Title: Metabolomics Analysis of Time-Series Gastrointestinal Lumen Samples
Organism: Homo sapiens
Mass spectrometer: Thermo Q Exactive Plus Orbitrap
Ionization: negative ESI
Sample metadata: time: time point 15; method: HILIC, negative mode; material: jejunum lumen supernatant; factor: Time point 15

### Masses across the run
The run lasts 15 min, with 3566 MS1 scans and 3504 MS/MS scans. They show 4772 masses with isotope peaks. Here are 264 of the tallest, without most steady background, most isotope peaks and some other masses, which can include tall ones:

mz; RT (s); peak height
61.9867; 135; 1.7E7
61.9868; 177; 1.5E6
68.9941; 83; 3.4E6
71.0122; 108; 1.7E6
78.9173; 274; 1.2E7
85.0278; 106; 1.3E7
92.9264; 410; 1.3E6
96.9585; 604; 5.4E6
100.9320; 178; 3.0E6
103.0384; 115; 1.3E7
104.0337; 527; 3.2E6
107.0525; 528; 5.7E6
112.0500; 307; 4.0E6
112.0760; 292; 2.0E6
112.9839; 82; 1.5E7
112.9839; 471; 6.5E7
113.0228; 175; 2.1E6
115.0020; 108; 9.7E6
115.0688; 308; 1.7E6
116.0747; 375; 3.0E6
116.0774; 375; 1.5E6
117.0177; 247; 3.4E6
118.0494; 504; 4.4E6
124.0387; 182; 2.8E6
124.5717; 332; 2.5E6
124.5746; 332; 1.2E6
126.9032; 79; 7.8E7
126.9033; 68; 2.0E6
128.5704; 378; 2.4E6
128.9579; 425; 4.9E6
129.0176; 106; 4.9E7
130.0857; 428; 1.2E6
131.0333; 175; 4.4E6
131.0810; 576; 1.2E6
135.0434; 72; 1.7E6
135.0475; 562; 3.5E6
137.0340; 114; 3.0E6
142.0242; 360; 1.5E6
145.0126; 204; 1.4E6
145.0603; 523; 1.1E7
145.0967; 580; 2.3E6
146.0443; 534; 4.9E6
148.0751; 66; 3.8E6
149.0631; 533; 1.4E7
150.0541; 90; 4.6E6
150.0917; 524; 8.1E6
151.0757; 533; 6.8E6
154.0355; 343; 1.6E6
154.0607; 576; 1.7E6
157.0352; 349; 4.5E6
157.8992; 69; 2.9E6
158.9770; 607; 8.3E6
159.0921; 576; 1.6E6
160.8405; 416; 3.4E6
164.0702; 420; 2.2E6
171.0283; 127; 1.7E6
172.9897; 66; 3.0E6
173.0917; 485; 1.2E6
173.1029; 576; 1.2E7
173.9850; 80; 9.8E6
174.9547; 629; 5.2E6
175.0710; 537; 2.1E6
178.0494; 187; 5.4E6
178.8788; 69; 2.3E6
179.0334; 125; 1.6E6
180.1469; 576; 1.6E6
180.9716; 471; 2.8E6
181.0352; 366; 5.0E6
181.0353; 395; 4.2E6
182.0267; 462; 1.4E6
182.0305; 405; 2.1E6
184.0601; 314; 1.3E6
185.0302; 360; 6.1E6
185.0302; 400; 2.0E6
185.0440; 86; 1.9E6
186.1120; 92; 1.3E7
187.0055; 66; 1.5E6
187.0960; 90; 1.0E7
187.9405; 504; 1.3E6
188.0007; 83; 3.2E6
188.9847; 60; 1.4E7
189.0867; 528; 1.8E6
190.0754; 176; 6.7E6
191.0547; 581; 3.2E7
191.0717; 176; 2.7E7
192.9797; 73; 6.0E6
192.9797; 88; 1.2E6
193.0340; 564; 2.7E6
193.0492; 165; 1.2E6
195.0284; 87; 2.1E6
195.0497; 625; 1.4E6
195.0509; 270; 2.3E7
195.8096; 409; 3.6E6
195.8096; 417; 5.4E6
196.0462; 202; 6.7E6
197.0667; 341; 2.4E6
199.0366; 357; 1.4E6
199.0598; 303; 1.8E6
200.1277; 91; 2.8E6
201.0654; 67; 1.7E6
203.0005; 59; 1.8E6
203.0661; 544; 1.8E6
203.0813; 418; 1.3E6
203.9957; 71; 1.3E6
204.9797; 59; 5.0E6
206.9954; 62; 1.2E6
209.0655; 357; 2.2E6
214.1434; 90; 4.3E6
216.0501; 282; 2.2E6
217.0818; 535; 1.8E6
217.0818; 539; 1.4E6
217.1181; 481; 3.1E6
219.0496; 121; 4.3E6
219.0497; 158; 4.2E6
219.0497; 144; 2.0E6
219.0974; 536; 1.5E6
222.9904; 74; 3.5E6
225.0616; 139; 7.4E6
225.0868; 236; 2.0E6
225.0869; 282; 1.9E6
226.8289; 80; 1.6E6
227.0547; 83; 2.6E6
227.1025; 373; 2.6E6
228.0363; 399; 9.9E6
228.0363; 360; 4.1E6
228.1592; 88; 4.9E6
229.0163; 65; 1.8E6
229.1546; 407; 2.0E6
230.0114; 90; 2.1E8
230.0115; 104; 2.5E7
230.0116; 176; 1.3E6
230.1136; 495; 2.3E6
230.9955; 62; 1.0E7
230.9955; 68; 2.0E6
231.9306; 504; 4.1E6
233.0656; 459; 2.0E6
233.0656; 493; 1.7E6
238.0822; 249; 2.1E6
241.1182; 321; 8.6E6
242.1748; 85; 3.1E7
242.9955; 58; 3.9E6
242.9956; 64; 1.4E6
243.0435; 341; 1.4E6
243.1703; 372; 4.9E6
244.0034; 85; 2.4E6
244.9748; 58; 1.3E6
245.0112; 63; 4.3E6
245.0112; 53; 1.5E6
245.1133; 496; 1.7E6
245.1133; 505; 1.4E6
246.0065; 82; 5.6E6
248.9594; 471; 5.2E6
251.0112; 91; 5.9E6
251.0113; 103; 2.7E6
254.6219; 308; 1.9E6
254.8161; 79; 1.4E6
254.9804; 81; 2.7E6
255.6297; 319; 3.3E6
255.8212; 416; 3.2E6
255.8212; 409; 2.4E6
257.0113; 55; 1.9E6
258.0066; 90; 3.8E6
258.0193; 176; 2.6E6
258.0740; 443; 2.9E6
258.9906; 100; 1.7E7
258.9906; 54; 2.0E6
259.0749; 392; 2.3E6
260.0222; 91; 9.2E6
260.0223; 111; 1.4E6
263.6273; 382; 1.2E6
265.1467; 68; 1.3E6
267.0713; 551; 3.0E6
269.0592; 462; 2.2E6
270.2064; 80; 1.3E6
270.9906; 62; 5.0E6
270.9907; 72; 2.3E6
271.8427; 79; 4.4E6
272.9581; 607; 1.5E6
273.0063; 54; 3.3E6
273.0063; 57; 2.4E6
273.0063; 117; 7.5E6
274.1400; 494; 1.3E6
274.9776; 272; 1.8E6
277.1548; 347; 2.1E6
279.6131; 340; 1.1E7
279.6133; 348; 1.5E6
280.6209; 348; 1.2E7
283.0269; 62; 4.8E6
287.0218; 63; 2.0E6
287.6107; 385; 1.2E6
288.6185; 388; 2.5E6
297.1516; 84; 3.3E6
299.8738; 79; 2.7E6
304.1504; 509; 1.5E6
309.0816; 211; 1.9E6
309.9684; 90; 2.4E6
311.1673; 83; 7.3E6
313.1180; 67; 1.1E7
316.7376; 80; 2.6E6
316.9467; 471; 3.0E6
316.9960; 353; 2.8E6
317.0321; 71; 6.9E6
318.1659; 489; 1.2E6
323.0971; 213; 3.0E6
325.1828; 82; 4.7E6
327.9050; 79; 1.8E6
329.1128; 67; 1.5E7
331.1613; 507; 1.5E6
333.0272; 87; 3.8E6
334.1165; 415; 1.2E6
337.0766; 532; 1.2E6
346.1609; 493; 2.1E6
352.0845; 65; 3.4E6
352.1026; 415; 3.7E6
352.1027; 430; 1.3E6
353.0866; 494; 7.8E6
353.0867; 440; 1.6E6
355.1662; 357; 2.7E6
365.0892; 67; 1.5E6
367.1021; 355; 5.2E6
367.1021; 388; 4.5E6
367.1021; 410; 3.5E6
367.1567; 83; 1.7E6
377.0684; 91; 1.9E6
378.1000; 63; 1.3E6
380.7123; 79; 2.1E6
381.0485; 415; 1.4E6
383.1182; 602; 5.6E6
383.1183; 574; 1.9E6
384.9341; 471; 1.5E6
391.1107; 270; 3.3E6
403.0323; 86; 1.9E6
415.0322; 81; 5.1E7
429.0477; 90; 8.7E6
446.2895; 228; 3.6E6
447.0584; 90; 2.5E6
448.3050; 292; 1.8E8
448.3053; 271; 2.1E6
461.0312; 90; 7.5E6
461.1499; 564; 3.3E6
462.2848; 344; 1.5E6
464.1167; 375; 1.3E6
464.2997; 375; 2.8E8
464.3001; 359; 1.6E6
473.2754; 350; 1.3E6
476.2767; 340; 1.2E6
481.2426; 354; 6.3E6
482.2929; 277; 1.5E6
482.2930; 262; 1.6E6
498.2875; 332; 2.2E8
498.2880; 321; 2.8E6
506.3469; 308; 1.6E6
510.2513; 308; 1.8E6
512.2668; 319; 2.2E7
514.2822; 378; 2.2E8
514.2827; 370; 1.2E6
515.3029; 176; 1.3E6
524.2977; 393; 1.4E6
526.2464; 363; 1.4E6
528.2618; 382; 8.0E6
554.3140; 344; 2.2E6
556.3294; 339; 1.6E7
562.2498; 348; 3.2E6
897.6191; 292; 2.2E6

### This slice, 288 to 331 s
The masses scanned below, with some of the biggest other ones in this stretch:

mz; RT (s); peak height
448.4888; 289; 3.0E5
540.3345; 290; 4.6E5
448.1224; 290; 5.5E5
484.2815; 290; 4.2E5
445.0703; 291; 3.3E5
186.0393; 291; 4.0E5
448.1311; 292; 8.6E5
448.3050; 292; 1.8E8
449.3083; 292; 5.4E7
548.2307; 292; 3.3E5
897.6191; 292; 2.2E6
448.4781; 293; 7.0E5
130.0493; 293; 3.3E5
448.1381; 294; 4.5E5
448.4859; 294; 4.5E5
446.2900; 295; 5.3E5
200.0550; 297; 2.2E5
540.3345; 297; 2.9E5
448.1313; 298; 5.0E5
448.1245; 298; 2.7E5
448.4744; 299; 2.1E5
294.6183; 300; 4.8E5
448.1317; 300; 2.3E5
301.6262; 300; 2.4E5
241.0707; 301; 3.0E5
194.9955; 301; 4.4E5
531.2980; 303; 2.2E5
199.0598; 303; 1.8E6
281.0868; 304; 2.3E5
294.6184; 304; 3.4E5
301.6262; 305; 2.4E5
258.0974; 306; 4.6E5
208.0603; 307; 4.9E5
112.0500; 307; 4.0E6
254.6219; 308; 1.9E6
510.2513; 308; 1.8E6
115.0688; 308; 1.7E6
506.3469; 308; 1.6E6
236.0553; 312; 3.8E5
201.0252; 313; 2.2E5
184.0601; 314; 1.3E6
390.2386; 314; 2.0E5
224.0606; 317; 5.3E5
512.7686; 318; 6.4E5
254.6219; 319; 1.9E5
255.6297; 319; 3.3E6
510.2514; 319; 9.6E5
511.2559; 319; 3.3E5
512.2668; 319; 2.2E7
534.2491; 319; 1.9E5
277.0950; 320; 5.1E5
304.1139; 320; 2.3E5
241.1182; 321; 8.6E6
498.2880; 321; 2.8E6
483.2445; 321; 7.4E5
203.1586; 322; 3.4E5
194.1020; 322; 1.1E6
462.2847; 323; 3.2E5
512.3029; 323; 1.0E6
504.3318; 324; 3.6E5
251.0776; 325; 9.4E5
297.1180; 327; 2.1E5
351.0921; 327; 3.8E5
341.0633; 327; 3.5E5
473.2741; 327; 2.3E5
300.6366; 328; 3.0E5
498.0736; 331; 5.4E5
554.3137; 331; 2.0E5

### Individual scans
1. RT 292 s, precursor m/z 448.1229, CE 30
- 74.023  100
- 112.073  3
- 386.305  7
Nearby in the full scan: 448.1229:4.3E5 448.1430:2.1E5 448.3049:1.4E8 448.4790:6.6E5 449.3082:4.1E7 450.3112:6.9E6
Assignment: By mass alone: 74.023 C2H4NO2-. Possible markers: 74.023 (glycinate). Candidate ion formulas, none certain: C21H22NO10-, score 0.81. Top candidate: [M-H]- of C21H23NO10. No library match. The spectrum may be mixed.

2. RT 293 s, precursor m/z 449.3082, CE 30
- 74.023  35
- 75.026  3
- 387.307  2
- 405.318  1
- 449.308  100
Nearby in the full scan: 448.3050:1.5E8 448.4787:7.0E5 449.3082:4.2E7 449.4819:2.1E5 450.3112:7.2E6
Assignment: [M-H]- of C26H43NO5; probably Glycoursodeoxycholic acid, CC(CCC(=O)NCC(=O)O)C1CCC2C3C(O)CC4CC(O)CCC4(C)C3CCC12C or a near isomer. Class: Steroids and steroid derivatives. What was isolated is the M+1 isotope of that ion.

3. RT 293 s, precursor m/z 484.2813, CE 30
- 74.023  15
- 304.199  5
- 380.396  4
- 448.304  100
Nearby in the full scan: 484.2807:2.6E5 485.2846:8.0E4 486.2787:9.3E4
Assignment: Ion C26H43ClNO5-, likely [M+Cl]- of C26H43NO5; structure open. This scan alone may not settle the call.
Candidates for C26H43NO5 [M+Cl]-, with the chance of each:
0.29 glycodeoxycholic acid, CC(CCC(=O)NCC(=O)O)C1CCC2C3CCC4CC(O)CCC4(C)C3CC(O)C12C
0.16 Glycoursodeoxycholic acid, CC(CCC(=O)NCC(=O)O)C1CCC2C3C(O)CC4CC(O)CCC4(C)C3CCC12C
0.04 Glycohyodeoxycholic acid, CC(CCC(=O)NCC(=O)O)C1CCC2C3CC(O)C4CC(O)CCC4(C)C3CCC12C
0.51 not listed

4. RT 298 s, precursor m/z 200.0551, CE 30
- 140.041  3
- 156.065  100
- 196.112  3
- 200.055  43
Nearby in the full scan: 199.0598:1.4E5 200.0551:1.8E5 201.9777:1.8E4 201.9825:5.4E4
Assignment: Neutral losses: CO2 to 156.065. Tentative composition C8H10NO5-. Class: Carboxylic acids and derivatives.

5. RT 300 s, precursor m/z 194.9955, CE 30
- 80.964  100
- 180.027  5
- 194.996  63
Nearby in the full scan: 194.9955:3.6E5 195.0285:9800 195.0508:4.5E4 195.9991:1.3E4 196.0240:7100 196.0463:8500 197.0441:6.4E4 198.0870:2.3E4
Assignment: Tentative composition C5H7O6S-.

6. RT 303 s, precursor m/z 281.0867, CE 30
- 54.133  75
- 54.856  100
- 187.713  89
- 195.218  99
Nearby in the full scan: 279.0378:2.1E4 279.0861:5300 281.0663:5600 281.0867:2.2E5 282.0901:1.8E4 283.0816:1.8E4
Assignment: Tentative composition C10H17O9-. This scan alone may not settle the call. Some main peaks are unassigned, so the spectrum may be mixed.

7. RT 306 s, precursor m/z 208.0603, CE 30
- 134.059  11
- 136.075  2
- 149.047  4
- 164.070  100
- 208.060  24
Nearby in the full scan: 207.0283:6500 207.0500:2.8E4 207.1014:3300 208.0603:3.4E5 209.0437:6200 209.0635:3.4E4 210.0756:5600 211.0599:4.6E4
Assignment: Ion C10H10NO4-, likely [M-H]- of C10H11NO4; structure open.

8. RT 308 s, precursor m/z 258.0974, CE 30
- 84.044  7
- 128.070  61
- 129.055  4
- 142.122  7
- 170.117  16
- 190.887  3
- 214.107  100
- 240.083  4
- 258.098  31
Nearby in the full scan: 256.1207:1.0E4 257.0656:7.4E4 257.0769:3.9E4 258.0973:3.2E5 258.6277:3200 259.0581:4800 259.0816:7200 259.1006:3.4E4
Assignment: Tentative composition C11H16NO6-.
Candidates for C11H17NO6 [M-H]-, with the chance of each:
0.05 2-(oxane-2-carbonylamino)pentanedioic acid, O=C(O)CCC(NC(=O)C1CCCCO1)C(=O)O
0.04 O=C(O)CCC(C(=O)O)N1CCCCC1C(=O)O (in silico)
0.04 2-[(2-methyloxolane-2-carbonyl)amino]pentanedioic acid, CC1(C(=O)NC(CCC(=O)O)C(=O)O)CCCO1
0.87 not listed

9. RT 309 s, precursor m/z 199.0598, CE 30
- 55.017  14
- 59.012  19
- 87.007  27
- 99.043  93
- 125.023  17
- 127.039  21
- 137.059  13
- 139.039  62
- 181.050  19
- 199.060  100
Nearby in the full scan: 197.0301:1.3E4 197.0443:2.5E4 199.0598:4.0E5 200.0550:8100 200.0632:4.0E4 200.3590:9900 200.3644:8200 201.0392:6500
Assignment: Formula only (level 4): ion C9H11O5-; adduct uncertain.

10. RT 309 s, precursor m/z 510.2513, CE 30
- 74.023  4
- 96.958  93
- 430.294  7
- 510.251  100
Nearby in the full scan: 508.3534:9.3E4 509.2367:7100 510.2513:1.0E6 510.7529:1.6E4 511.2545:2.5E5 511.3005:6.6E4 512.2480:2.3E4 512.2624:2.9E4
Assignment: Fragment formulas: 430.294 C26H40NO4-, 96.958 HO4S-, 74.023 C2H4NO2-. Ion C26H40NO7S-, likely [M-H]- of C26H41NO7S; structure open. Class: Steroids and steroid derivatives.
Candidates for C26H41NO7S [M-H]-, with the chance of each:
0.49 CC(CCC(=O)NCC(=O)O)C1CCC2C3CC=C4CC(OS(=O)(=O)O)CCC4(C)C3CCC12C
0.51 not listed

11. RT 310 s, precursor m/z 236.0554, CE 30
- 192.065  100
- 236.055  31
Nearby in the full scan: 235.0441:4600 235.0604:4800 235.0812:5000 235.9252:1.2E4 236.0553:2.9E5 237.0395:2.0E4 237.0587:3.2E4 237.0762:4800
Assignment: Ion C11H10NO5-, likely [M-H]- of C11H11NO5; structure open.

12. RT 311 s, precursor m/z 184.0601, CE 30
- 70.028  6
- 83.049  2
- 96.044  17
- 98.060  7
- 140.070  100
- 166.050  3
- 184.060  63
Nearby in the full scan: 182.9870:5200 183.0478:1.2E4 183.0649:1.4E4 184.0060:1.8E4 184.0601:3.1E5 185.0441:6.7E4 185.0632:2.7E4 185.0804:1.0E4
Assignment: Ion C8H10NO4-, likely [M-H]- of C8H11NO4; structure open.

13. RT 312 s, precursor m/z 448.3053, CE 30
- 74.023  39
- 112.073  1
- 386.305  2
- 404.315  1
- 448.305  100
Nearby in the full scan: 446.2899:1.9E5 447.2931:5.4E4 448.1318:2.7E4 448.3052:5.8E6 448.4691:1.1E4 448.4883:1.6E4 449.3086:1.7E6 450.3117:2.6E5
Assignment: This mass peaks at the same time as that of scan 3, and together they fit one molecule, C26H43NO5, as [M+Cl]- there and [M-H]- here. The ion is then C26H42NO5-.

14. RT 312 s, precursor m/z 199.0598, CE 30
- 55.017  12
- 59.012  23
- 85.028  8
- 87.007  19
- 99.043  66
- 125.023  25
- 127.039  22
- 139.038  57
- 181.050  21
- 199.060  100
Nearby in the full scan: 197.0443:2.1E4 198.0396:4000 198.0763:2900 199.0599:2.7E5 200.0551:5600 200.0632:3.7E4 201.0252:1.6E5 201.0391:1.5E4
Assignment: The ion is best explained as C9H11O5-.

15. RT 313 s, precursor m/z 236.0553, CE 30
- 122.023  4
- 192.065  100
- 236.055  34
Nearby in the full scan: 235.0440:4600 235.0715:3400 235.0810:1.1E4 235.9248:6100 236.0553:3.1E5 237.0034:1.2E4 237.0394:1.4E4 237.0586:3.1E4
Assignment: Ion C11H10NO5-, likely [M-H]- of C11H11NO5; structure open.

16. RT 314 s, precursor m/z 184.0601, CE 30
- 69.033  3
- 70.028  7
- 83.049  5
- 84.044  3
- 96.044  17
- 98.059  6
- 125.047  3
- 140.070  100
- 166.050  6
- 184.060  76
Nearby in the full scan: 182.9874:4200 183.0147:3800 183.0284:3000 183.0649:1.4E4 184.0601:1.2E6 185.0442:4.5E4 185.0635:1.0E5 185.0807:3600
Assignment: Fragments: 140.070 C7H10NO2-, 96.044 C5H6NO-, 70.028 C3H4NO-. Ion C8H10NO4-, likely [M-H]- of C8H11NO4; structure open.

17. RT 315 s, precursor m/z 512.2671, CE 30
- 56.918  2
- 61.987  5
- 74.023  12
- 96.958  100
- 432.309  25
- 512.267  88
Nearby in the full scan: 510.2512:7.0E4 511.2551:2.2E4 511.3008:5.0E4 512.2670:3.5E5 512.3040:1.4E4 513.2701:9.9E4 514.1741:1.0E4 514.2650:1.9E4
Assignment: Peaks explained: 432.309 C26H42NO4-, 96.958 HO4S-. [M-H]- of C26H43NO7S: Sulfoglycolithocholic acid, CC(CCC(=O)NCC(=O)O)C1CCC2C3CCC4CC(OS(=O)(=O)O)CCC4(C)C3CCC12C. Class: Steroids and steroid derivatives.
Candidates for C26H43NO7S [M-H]-, with the chance of each:
0.92 Sulfoglycolithocholic acid, CC(CCC(=O)NCC(=O)O)C1CCC2C3CCC4CC(OS(=O)(=O)O)CCC4(C)C3CCC12C
0.08 not listed

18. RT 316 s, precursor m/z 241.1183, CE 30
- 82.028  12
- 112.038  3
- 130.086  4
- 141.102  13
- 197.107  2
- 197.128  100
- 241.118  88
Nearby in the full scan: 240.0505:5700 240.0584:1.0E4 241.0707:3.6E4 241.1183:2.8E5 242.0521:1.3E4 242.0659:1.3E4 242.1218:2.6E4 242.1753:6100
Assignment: Fragment formulas: 197.128 C10H17N2O2-, 141.102 C7H13N2O-. Ion C11H17N2O4-, likely [M-H]- of C11H18N2O4; structure open. Class: Carboxylic acids and derivatives.
Candidates for C11H18N2O4 [M-H]-, with the chance of each:
0.41 Pyroglutamylleucine, CC(C)CC(NC(=O)C1CCC(=O)N1)C(=O)O
0.28 PyroglutamylIsoleucine, CCC(C)C(NC(=O)C1CCC(=O)N1)C(=O)O
0.05 2-[(5-oxopyrrolidine-2-carbonyl)amino]hexanoic acid, CCCCC(NC(=O)C1CCC(=O)N1)C(=O)O
0.26 not listed

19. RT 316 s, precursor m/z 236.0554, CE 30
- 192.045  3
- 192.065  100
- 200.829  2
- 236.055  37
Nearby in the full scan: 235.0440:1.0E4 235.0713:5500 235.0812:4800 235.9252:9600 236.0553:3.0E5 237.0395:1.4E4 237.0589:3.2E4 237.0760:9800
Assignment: Ion C11H10NO5-, likely [M-H]- of C11H11NO5; structure open.

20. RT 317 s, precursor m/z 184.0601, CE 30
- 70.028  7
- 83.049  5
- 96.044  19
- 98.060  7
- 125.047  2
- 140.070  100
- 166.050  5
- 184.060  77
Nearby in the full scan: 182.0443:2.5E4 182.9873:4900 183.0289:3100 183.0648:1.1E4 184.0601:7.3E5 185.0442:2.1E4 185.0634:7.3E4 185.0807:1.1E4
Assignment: Fragments: 166.050 C8H8NO3-, 140.070 C7H10NO2-, 98.060 C5H8NO-, 96.044 C5H6NO-. Ion C8H10NO4-, likely [M-H]- of C8H11NO4; structure open.

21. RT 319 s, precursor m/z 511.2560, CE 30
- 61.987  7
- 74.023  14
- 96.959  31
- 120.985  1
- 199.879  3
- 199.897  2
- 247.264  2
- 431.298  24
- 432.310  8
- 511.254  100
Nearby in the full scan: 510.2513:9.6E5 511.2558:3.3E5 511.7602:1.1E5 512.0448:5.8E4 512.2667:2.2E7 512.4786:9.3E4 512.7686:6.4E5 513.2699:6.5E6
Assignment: Neutral losses: SO3 to 431.298. Tentative composition C26H40NO7S-. What was isolated is the M+1 isotope of that ion.

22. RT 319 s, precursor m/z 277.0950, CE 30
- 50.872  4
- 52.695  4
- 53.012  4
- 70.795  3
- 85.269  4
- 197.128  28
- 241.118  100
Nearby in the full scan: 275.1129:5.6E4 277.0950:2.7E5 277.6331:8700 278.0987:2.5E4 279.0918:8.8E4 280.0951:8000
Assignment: Elutes with scan 18, and together they fit one molecule, C11H18N2O4, as [M-H]- there and [M+Cl]- here. That would make the ion C11H18ClN2O4-.
Candidates for C11H18N2O4 [M+Cl]-, with the chance of each:
0.06 Pyroglutamylleucine, CC(C)CC(NC(=O)C1CCC(=O)N1)C(=O)O
0.04 CC(C)CC(N)C(=O)N1C(=O)CCC1C(=O)O (in silico)
0.04 PyroglutamylIsoleucine, CCC(C)C(NC(=O)C1CCC(=O)N1)C(=O)O
0.03 CC(C)CC1NC(=O)C(CCC(=O)O)NC1=O
0.03 CCC(C)C(N)C(=O)N1C(=O)CCC1C(=O)O (in silico)
0.80 not listed

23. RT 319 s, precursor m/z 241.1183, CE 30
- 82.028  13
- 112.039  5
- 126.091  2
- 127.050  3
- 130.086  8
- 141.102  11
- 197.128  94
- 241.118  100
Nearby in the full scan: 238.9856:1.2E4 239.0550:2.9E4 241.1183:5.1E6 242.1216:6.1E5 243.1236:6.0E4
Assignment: The ion is C11H17N2O4-. Class: Carboxylic acids and derivatives.

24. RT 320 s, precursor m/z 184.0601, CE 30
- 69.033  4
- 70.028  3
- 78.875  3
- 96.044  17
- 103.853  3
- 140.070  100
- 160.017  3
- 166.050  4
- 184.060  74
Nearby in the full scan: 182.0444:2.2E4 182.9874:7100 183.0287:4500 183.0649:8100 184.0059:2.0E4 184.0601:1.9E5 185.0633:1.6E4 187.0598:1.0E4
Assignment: Ion C8H10NO4-, likely [M-H]- of C8H11NO4; structure open.

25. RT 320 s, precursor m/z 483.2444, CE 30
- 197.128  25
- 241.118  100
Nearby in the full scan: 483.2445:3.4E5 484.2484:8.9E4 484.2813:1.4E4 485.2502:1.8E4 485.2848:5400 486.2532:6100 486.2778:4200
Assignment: Appears at about the same time as scan 18, and the two masses fit one molecule, C11H18N2O4, as [M-H]- there and [2M-H]- here. The ion is then C22H35N4O8-.

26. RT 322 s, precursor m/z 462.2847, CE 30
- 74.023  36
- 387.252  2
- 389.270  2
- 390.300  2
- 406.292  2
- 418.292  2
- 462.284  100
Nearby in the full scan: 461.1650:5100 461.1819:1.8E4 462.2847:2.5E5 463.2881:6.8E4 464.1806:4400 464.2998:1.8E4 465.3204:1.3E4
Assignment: Ion C26H40NO6-, likely [M-H]- of C26H41NO6; structure open. Class: Steroids and steroid derivatives.
Candidates for C26H41NO6 [M-H]-, with the chance of each:
0.08 CC(CCC(=O)NCC(=O)O)C1CCC2C3C(O)CC4CC(O)CCC4(C)C3CC(=O)C12C (in silico)
0.06 Glyco-delta22-omega-muricholic acid, CC(C=CC(=O)NCC(=O)O)C1CCC2C3C(O)C(O)C4CC(O)CCC4(C)C3CCC12C
0.86 not listed

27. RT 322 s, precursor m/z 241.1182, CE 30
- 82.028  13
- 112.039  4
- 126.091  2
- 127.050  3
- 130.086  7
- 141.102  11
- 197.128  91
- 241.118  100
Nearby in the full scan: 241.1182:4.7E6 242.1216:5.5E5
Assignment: Assigned product ions: 197.128 C10H17N2O2-, 141.102 C7H13N2O-, 130.086 C6H12NO2-, 82.028 C4H4NO-. The ion is C11H17N2O4-. Class: Carboxylic acids and derivatives.

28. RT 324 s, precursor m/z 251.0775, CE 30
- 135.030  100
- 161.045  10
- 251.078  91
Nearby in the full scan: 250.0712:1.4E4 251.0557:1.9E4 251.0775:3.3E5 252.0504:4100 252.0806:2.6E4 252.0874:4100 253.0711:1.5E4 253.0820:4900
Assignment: [M-H]- of C10H12N4O4, probably Deoxyinosine, O=c1[nH]cnc2c1ncn2C1CC(O)C(CO)O1. Class: Purine nucleosides.
Candidates for C10H12N4O4 [M-H]-, with the chance of each:
0.75 Deoxyinosine, O=c1[nH]cnc2c1ncn2C1CC(O)C(CO)O1
0.25 not listed

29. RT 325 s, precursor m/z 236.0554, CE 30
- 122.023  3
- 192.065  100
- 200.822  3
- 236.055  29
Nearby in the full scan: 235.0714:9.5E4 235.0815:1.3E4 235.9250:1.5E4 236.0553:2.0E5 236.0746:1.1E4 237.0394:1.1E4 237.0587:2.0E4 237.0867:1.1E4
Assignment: Ion C11H10NO5-, likely [M-H]- of C11H11NO5; structure open.

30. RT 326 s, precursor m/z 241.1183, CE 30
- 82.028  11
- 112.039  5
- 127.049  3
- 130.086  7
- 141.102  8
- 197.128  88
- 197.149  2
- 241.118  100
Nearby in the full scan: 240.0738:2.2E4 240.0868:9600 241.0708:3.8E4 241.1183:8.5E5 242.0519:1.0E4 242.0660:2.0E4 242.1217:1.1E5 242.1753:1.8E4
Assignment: Ion C11H17N2O4-, likely [M-H]- of C11H18N2O4; structure open. Class: Carboxylic acids and derivatives.
Candidates for C11H18N2O4 [M-H]-, with the chance of each:
0.41 Pyroglutamylleucine, CC(C)CC(NC(=O)C1CCC(=O)N1)C(=O)O
0.28 PyroglutamylIsoleucine, CCC(C)C(NC(=O)C1CCC(=O)N1)C(=O)O
0.05 2-[(5-oxopyrrolidine-2-carbonyl)amino]hexanoic acid, CCCCC(NC(=O)C1CCC(=O)N1)C(=O)O
0.26 not listed

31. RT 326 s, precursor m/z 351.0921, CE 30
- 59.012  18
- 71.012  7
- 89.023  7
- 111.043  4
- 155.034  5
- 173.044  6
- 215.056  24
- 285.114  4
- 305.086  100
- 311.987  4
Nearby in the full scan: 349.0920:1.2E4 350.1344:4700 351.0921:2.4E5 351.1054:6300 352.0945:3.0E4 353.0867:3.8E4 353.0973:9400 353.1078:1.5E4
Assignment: Fragments: 305.086 C12H17O9-, 173.044 C7H9O5-, 155.034 C7H7O4-, 111.043 C6H7O2-, 89.023 C3H5O3-, 71.012 C3H3O2-. Tentative composition C13H19O11-.

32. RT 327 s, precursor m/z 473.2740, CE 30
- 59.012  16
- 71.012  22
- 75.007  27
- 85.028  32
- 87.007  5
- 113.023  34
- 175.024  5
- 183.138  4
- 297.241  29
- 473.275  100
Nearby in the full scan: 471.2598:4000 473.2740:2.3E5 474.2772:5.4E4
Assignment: Neutral losses: C6H8O6 to 297.241. By mass alone: 113.023 C5H5O3-, 87.007 C3H3O3-, 85.028 C4H5O2-, 75.007 C2H3O3-. Possible markers: 113.023 (hexuronic acid or hexose fragment). No confident formula. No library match.

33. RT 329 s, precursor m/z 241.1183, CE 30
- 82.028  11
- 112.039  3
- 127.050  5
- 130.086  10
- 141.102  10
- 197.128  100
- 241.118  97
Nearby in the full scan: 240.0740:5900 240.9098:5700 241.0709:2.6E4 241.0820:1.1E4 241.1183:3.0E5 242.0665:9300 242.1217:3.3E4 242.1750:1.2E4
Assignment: Ion C11H17N2O4-, likely [M-H]- of C11H18N2O4; structure open. Class: Carboxylic acids and derivatives.
Candidates for C11H18N2O4 [M-H]-, with the chance of each:
0.41 Pyroglutamylleucine, CC(C)CC(NC(=O)C1CCC(=O)N1)C(=O)O
0.28 PyroglutamylIsoleucine, CCC(C)C(NC(=O)C1CCC(=O)N1)C(=O)O
0.05 2-[(5-oxopyrrolidine-2-carbonyl)amino]hexanoic acid, CCCCC(NC(=O)C1CCC(=O)N1)C(=O)O
0.26 not listed

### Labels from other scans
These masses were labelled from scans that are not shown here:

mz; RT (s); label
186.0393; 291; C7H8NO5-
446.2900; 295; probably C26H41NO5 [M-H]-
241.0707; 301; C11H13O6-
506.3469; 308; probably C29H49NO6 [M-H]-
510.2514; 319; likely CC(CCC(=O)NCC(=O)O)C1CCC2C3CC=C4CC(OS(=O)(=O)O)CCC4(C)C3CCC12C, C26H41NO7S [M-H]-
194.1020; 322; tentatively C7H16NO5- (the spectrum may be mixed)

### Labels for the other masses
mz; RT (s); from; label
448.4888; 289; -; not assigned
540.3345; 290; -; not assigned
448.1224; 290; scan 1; not assigned
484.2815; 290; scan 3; probably C26H43NO5 [M+Cl]-
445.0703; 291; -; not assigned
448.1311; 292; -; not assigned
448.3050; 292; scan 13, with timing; probably [M-H]- of the molecule that gives 484.2815 (C26H43NO5)
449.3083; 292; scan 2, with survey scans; probably an isotope peak of 448.3050
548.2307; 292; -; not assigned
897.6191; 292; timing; probably [2M-H]- of the molecule that gives 484.2815 (C26H43NO5)
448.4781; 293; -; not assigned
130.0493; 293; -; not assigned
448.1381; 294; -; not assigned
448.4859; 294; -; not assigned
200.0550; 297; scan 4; tentatively C8H10NO5-
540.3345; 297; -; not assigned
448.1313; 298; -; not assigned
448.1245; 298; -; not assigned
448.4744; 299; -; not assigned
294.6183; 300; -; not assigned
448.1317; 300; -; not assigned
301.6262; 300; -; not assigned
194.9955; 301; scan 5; tentatively C5H7O6S-
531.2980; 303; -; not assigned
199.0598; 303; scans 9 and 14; C9H11O5-
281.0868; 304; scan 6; tentatively C10H17O9- (the spectrum may be mixed)
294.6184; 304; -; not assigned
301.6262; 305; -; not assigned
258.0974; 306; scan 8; tentatively C11H16NO6-
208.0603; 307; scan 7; probably C10H11NO4 [M-H]-
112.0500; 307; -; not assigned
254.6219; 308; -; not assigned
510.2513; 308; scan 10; probably C26H41NO7S [M-H]-
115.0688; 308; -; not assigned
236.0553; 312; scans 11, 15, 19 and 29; probably C11H11NO5 [M-H]-
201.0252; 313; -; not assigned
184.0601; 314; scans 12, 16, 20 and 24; probably C8H11NO4 [M-H]-
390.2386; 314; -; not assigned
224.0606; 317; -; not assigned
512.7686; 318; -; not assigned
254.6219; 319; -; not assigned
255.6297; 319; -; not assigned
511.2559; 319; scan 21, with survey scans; probably an isotope peak of 510.2514
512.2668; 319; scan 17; Sulfoglycolithocholic acid, C26H43NO7S [M-H]-
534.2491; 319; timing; probably [M+Na-2H]- of the molecule that gives 512.2668 (Sulfoglycolithocholic acid)
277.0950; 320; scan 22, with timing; probably [M+Cl]- of the molecule that gives 241.1182 (C11H18N2O4)
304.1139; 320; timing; probably [M+NO3]- of the molecule that gives 241.1182 (C11H18N2O4)
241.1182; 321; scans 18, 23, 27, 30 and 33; probably C11H18N2O4 [M-H]-
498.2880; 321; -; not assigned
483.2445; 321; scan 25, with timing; probably [2M-H]- of the molecule that gives 241.1182 (C11H18N2O4)
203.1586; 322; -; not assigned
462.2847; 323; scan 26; probably C26H41NO6 [M-H]-
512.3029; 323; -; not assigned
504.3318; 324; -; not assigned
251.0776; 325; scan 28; likely Deoxyinosine, C10H12N4O4 [M-H]-
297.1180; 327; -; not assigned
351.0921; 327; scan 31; tentatively C13H19O11-
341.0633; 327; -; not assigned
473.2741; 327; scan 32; not assigned
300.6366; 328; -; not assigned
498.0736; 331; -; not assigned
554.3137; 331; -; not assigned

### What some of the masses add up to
- At 290 s, 3 masses probably come from one molecule, C26H43NO5: 484.2815 [M+Cl]-, 448.3050 [M-H]- and 897.6191 [2M-H]-.
- At 319 s, 2 masses probably come from one molecule, Sulfoglycolithocholic acid (C26H43NO7S): 512.2668 [M-H]- and 534.2491 [M+Na-2H]-.
- At 321 s, 4 masses probably come from one molecule, C11H18N2O4: 241.1182 [M-H]-, 277.0950 [M+Cl]-, 304.1139 [M+NO3]- and 483.2445 [2M-H]-.